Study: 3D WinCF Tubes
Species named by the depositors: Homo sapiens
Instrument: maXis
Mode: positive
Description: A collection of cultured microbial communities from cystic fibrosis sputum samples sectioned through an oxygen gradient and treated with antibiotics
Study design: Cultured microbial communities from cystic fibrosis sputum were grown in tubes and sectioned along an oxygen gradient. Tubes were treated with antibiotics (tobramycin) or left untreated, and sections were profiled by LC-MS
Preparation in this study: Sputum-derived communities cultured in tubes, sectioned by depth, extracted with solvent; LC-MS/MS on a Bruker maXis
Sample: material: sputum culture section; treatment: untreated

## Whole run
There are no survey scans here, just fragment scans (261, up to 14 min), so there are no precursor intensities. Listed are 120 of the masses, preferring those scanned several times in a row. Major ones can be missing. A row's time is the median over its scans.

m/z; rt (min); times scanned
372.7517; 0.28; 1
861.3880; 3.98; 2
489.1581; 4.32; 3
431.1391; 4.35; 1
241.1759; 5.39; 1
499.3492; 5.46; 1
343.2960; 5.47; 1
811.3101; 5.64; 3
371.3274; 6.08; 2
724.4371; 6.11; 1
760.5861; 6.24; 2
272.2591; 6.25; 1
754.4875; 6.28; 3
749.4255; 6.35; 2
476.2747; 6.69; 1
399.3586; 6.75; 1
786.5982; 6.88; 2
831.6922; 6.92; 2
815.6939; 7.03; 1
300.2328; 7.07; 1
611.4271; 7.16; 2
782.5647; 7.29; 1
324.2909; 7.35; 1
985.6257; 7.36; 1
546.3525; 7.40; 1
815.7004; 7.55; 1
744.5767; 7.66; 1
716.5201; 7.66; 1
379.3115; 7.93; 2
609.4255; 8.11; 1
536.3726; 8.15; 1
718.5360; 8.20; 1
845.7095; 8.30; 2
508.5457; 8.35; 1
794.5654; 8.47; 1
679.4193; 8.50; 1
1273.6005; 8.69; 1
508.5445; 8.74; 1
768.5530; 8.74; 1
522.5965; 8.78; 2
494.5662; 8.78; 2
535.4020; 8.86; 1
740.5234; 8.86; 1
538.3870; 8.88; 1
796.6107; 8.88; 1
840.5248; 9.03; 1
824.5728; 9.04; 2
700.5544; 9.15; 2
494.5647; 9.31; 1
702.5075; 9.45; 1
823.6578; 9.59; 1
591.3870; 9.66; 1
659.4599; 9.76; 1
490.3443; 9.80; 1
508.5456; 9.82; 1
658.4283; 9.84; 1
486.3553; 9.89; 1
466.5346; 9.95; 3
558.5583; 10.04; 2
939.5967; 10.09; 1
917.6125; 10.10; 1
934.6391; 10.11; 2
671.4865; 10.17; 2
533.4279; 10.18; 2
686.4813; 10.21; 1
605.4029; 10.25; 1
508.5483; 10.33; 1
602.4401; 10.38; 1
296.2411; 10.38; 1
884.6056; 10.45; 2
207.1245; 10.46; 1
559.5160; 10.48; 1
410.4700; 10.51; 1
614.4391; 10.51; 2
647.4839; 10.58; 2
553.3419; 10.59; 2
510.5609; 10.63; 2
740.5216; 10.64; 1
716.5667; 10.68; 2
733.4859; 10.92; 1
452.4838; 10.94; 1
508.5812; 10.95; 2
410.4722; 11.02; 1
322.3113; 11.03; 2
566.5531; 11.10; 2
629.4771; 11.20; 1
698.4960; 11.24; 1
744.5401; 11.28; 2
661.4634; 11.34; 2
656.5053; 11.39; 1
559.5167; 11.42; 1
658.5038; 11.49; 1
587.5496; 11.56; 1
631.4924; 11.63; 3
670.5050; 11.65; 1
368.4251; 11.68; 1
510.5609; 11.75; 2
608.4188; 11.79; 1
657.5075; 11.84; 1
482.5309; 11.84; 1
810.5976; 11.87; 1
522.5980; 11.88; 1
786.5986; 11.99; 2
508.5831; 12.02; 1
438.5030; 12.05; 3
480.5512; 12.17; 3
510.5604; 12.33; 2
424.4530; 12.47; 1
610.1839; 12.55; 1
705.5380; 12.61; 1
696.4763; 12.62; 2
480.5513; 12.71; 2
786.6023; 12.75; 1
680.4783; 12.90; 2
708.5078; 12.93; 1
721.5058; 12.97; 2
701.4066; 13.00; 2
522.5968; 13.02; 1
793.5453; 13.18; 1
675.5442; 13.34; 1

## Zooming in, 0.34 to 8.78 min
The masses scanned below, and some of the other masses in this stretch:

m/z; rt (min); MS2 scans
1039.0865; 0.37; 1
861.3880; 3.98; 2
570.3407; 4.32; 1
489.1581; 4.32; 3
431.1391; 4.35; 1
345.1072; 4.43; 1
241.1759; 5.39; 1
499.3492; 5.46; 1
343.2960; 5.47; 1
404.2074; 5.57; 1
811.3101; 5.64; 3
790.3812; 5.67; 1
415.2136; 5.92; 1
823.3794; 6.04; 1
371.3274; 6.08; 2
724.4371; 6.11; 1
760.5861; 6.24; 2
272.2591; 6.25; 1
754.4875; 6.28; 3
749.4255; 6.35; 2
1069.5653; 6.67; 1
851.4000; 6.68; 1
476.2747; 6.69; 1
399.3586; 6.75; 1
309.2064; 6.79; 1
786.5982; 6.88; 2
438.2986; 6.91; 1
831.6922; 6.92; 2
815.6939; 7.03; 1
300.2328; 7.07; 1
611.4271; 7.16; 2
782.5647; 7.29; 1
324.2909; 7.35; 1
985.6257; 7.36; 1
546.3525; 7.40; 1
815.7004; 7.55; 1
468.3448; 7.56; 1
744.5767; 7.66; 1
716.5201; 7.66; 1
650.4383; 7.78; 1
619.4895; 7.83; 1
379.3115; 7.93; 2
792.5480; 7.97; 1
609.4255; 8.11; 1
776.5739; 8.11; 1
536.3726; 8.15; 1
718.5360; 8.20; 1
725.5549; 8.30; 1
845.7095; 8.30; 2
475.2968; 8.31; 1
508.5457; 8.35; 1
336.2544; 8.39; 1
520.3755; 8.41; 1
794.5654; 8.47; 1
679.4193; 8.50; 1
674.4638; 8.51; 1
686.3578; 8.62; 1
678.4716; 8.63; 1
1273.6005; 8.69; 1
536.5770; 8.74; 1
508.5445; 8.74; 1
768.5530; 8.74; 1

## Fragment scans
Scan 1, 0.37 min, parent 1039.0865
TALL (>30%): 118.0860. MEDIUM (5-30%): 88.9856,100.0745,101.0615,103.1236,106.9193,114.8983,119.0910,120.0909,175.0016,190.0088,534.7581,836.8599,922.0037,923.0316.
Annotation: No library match. Formula: undetermined. Low-mass fragments fit 118.0860 C5H12NO2+, 103.1236 C5H15N2+.

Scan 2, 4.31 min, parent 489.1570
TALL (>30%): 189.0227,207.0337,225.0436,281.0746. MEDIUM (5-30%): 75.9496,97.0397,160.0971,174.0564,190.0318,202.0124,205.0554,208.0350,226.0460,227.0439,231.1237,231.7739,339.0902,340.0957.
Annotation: Likely siloxane background ion. A better scan would help confirm this. Estimated probability 0.93.

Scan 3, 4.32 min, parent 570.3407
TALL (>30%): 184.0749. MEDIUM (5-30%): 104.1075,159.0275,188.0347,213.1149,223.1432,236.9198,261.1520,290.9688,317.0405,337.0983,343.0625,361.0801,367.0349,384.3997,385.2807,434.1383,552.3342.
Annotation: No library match. Tentative formulas, best first: C26H53NO10P+, score 0.12. Low-mass fragments fit 104.1075 C5H14NO+. Possible markers: 104.1075 (choline).

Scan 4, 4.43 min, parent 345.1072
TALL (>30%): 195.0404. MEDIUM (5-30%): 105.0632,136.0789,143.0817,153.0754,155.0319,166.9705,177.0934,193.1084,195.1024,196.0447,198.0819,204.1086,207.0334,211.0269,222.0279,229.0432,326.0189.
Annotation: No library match. Formula: undetermined.

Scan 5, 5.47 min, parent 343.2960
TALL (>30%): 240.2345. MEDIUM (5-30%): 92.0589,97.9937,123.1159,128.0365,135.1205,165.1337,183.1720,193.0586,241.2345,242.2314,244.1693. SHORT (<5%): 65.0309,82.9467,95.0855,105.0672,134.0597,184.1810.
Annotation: Ion formula C19H39N2O3+; adduct and structure open.

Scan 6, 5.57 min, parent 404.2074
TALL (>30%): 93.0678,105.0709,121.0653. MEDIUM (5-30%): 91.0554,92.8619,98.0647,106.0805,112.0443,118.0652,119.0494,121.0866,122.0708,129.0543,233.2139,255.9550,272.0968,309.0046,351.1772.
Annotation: Best ion formula, uncertain: C23H26N5O2+. Estimated probability 0.57.
Peaks:
  121.0653 C8H9O+
  119.0494 C8H7O+
  118.0652 C8H8N+
  105.0709 C8H9+

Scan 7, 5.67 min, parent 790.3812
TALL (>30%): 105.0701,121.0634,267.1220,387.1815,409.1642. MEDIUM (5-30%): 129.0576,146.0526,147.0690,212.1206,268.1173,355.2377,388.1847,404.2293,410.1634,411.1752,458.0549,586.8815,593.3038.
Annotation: Best ion formula, uncertain: C44H56NO12+. This ion alone may not settle the call. Estimated probability 0.67.
Peaks:
  410.1634 C16H28NO11+
  409.1642 C24H25O6+
  404.2293 C19H34NO8+
  355.2377 C27H31+
  268.1173 C13H18NO5+
  267.1220 C14H19O5+
  121.0634 C8H9O+
  105.0701 C8H9+

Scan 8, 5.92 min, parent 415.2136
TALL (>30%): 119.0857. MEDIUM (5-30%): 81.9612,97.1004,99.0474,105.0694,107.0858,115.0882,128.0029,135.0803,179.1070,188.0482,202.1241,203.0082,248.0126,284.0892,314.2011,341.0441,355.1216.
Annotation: Best ion formula, uncertain: C24H31O6+. Estimated probability 0.54.
Peaks:
  179.1070 C11H15O2+
  135.0803 C9H11O+
  119.0857 C9H11+
  107.0858 C8H11+
  105.0694 C8H9+
  97.1004 C7H13+

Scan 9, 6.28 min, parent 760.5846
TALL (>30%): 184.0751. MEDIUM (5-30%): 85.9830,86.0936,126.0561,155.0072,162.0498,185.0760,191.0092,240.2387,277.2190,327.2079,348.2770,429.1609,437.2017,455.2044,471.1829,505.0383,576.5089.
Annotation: Probably PC 34:1, C42H82NO8P, as [M+H]+. Estimated probability 0.74.
Peaks:
  191.0092 C6H8O5P+

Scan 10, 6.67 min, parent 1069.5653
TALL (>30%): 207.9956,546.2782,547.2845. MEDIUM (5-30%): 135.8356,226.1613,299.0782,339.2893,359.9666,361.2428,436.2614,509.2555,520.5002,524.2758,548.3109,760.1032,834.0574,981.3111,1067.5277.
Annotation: Best ion formula, uncertain: C48H92N2NaO18P2+. This ion alone may not settle the call. Much of the strong signal is not assigned to this ion.

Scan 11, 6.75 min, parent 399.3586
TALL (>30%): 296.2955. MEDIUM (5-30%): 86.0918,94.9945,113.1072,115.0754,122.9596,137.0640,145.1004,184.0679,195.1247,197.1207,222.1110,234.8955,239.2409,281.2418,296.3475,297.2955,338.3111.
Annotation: C23H47N2O3+; most likely C23H46N2O3 as [M+H]+. No structure assigned. Much of the strong signal is not assigned to this ion.

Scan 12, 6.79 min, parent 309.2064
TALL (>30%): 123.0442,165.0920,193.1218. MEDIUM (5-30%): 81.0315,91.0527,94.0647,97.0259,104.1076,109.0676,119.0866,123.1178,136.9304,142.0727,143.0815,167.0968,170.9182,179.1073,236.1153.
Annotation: Best ion formula, uncertain: C18H29O4+.

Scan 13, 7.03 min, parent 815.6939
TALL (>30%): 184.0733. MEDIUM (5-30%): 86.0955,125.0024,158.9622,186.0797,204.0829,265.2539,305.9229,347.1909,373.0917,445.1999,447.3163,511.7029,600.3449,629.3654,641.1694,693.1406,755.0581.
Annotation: Probably SM 42:1;O2, C47H95N2O6P, as [M+H]+. Estimated probability 0.74.
Peaks:
  265.2539 C18H33O+
  86.0955 C5H12N+

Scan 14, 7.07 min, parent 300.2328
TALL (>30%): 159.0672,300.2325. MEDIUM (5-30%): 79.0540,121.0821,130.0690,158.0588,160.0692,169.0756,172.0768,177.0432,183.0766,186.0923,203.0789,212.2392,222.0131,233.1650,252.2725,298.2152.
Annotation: Best ion formula, uncertain: C20H30NO+.

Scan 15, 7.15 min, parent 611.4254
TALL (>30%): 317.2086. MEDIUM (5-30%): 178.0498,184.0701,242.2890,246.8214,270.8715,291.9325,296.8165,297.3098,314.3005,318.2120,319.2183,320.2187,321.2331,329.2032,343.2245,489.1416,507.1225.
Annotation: Best ion formula, uncertain: C36H60NaO6+. A better scan would help confirm this. Estimated probability 0.84.

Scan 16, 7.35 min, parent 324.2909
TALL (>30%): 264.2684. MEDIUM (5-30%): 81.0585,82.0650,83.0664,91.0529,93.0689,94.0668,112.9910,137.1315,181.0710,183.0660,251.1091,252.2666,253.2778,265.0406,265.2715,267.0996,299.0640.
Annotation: Best ion formula, uncertain: C20H38NO2+. Estimated probability 0.78.
Peaks:
  264.2684 C18H34N+ (loss of C2H4O2)
  252.2666 C17H34N+ (loss of C3H4O2)
  137.1315 C10H17+
  93.0689 C7H9+
  91.0529 C7H7+
  82.0650 C5H8N+

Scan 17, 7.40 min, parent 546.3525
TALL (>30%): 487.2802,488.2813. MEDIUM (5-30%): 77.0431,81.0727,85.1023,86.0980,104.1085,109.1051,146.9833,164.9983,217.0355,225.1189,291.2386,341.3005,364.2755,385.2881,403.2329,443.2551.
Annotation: Probably LPC 18:0, C26H54NO7P, as [M+Na]+. Estimated probability 0.80.
Peaks:
  487.2802 C23H45NaO7P+ (loss of C3H9N)
  146.9833 C4H4O4P+
  85.1023 C6H13+

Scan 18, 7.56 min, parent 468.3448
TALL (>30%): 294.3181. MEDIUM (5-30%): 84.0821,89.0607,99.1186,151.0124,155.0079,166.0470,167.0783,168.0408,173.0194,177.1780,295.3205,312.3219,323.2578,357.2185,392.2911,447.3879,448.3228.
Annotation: Ion formula C23H51NO6P+; adduct and structure open. A better scan would help confirm this.

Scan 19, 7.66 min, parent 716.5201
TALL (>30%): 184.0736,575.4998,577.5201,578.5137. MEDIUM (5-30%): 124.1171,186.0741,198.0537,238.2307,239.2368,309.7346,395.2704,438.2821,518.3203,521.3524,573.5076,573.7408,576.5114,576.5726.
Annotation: Best ion formula, uncertain: C39H75NO8P+. Estimated probability 0.74. Class: Glycerophospholipids.
Peaks:
  578.5137 C36H68NO4+
  577.5201 C37H69O4+
  576.5726 C38H74NO2+
  576.5114 C33H71NO4P+
  575.4998 C37H67O4+
  518.3203 C26H49NO7P+
  395.2704 C23H40O3P+
  239.2368 C16H31O+
  186.0741 C8H12NO4+

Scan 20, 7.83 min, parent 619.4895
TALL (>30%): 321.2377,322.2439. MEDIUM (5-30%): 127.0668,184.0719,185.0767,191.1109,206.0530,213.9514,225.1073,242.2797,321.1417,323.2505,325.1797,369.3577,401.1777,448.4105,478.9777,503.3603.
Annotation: Best ion formula, uncertain: C36H68NaO6+. A better scan would help confirm this.

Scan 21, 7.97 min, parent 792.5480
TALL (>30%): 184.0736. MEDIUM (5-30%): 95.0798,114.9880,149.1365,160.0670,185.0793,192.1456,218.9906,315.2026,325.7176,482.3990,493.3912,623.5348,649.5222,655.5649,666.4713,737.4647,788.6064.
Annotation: Best ion formula, uncertain: C45H79NO8P+.
Peaks:
  655.5649 C43H75O4+
  649.5222 C43H69O4+

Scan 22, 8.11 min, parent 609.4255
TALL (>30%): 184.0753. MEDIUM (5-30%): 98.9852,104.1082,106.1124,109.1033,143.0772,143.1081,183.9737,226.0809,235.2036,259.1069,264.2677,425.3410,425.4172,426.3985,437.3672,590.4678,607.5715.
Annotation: Probably PC 22:1, C30H58NO8P, as [M+NH4]+. A better scan would help confirm this. Estimated probability 0.70.
Peaks:
  264.2677 C18H34N+
  235.2036 C16H27O+
  98.9852 H4O4P+

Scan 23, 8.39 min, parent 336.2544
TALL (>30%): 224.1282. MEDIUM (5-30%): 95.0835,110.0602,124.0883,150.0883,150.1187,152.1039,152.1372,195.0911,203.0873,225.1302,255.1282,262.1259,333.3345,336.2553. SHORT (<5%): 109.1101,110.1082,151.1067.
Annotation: C20H34NO3+; most likely C20H33NO3 as [M+H]+. No structure assigned. Estimated probability 0.76.
Peaks:
  336.2553 precursor
  224.1282 C12H18NO3+
  110.0602 C6H8NO+

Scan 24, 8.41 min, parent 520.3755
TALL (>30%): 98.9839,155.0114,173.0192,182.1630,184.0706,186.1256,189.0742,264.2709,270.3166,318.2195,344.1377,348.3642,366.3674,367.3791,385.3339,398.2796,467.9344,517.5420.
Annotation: Best ion formula, uncertain: C27H55NO6P+. This ion alone may not settle the call.

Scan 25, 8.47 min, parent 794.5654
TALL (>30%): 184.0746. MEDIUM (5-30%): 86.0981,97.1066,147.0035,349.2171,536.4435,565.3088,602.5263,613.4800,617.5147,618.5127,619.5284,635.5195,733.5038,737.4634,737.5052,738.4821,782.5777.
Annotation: Best ion formula, uncertain: C45H81NO8P+. Estimated probability 0.57.
Peaks:
  737.5052 C42H74O8P+ (loss of C3H7N)
  619.5284 C39H71O5+
  349.2171 C24H29O2+
  147.0035 CH8O6P+

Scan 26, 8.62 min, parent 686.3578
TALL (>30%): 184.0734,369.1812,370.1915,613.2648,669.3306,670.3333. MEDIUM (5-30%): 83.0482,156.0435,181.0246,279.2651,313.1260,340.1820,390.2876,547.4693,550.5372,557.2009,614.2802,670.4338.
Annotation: Best ion formula, uncertain: C34H58NO9P2+. A better scan would help confirm this. Estimated probability 0.78.
Peaks:
  669.3306 C34H55O9P2+ (loss of NH3)
  613.2648 C30H47O9P2+ (loss of C4H11N)
  557.2009 C26H39O9P2+
  279.2651 C19H35O+
  181.0246 C5H10O5P+
  156.0435 C10H6NO+
  83.0482 C5H7O+

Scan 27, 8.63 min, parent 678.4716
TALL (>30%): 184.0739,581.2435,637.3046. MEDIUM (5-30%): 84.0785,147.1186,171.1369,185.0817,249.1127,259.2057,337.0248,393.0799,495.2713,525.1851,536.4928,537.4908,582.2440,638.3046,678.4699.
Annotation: Best ion formula, uncertain: C35H69NO9P+. A better scan would help confirm this. Much of the strong signal is not assigned to this ion.

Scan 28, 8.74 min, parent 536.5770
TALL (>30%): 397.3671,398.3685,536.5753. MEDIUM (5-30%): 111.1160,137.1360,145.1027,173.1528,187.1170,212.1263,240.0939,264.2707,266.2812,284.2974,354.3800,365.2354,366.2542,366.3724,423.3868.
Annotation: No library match. Formula: undetermined. Low-mass fragments fit 111.1160 C8H15+.

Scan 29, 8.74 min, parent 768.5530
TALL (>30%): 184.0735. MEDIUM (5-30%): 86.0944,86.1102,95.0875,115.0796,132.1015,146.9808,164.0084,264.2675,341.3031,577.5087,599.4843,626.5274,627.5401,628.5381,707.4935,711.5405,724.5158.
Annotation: Best ion formula, uncertain: C43H79NO8P+. Estimated probability 0.81. Class: Glycerophospholipids.
Peaks:
  707.4935 C41H72O7P+ (loss of C2H7NO)
  628.5381 C37H75NO4P+
  626.5274 C37H73NO4P+
  341.3031 C21H41O3+
  264.2675 C18H34N+
  132.1015 C6H14NO2+

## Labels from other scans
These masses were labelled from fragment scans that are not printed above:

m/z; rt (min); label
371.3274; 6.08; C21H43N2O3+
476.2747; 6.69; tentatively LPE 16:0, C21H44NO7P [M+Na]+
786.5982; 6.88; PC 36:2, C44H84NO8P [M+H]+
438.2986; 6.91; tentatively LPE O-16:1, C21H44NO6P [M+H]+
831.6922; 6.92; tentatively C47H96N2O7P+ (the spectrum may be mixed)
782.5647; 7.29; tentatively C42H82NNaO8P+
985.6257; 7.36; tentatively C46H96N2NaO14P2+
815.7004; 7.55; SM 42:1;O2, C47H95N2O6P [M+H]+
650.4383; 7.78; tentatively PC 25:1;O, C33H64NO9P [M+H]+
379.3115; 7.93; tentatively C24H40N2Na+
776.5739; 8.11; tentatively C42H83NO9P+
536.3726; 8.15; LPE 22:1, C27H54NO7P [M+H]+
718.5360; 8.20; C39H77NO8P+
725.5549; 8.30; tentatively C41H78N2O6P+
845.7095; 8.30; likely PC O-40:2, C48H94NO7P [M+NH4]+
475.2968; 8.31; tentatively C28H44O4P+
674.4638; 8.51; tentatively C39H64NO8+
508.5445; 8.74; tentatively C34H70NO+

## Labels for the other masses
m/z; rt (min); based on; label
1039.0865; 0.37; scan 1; unlabelled
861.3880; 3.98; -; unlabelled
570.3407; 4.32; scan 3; unlabelled
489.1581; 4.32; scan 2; probably a siloxane background ion
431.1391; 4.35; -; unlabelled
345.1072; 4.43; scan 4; unlabelled
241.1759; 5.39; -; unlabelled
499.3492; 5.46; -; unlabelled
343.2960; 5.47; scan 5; probably C19H39N2O3+
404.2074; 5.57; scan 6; tentatively C23H26N5O2+
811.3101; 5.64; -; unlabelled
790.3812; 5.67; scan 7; tentatively C44H56NO12+
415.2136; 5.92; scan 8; tentatively C24H31O6+
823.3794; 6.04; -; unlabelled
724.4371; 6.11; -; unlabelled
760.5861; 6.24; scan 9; likely PC 34:1, C42H82NO8P [M+H]+
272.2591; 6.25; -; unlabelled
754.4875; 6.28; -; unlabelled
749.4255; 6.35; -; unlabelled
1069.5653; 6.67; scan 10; tentatively C48H92N2NaO18P2+ (the spectrum may be mixed)
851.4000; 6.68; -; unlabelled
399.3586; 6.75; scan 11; probably C23H46N2O3 [M+H]+ (the spectrum may be mixed)
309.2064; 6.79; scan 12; tentatively C18H29O4+
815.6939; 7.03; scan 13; likely SM 42:1;O2, C47H95N2O6P [M+H]+
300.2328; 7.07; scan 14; tentatively C20H30NO+
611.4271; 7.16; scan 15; tentatively C36H60NaO6+
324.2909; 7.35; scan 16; tentatively C20H38NO2+
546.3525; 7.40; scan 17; likely LPC 18:0, C26H54NO7P [M+Na]+
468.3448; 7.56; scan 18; probably C23H51NO6P+
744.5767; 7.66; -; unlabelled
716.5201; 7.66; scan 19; tentatively C39H75NO8P+
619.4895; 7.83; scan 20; tentatively C36H68NaO6+
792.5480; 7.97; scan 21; tentatively C45H79NO8P+
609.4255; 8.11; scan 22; likely PC 22:1, C30H58NO8P [M+NH4]+
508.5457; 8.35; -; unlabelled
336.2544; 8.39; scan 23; probably C20H33NO3 [M+H]+
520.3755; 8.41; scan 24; tentatively C27H55NO6P+
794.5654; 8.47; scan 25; tentatively C45H81NO8P+
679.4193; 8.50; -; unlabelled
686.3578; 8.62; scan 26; tentatively C34H58NO9P2+
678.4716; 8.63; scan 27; tentatively C35H69NO9P+ (the spectrum may be mixed)
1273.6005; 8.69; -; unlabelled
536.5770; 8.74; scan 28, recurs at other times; unlabelled (perhaps background, or a peak's tail)
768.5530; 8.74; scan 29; tentatively C43H79NO8P+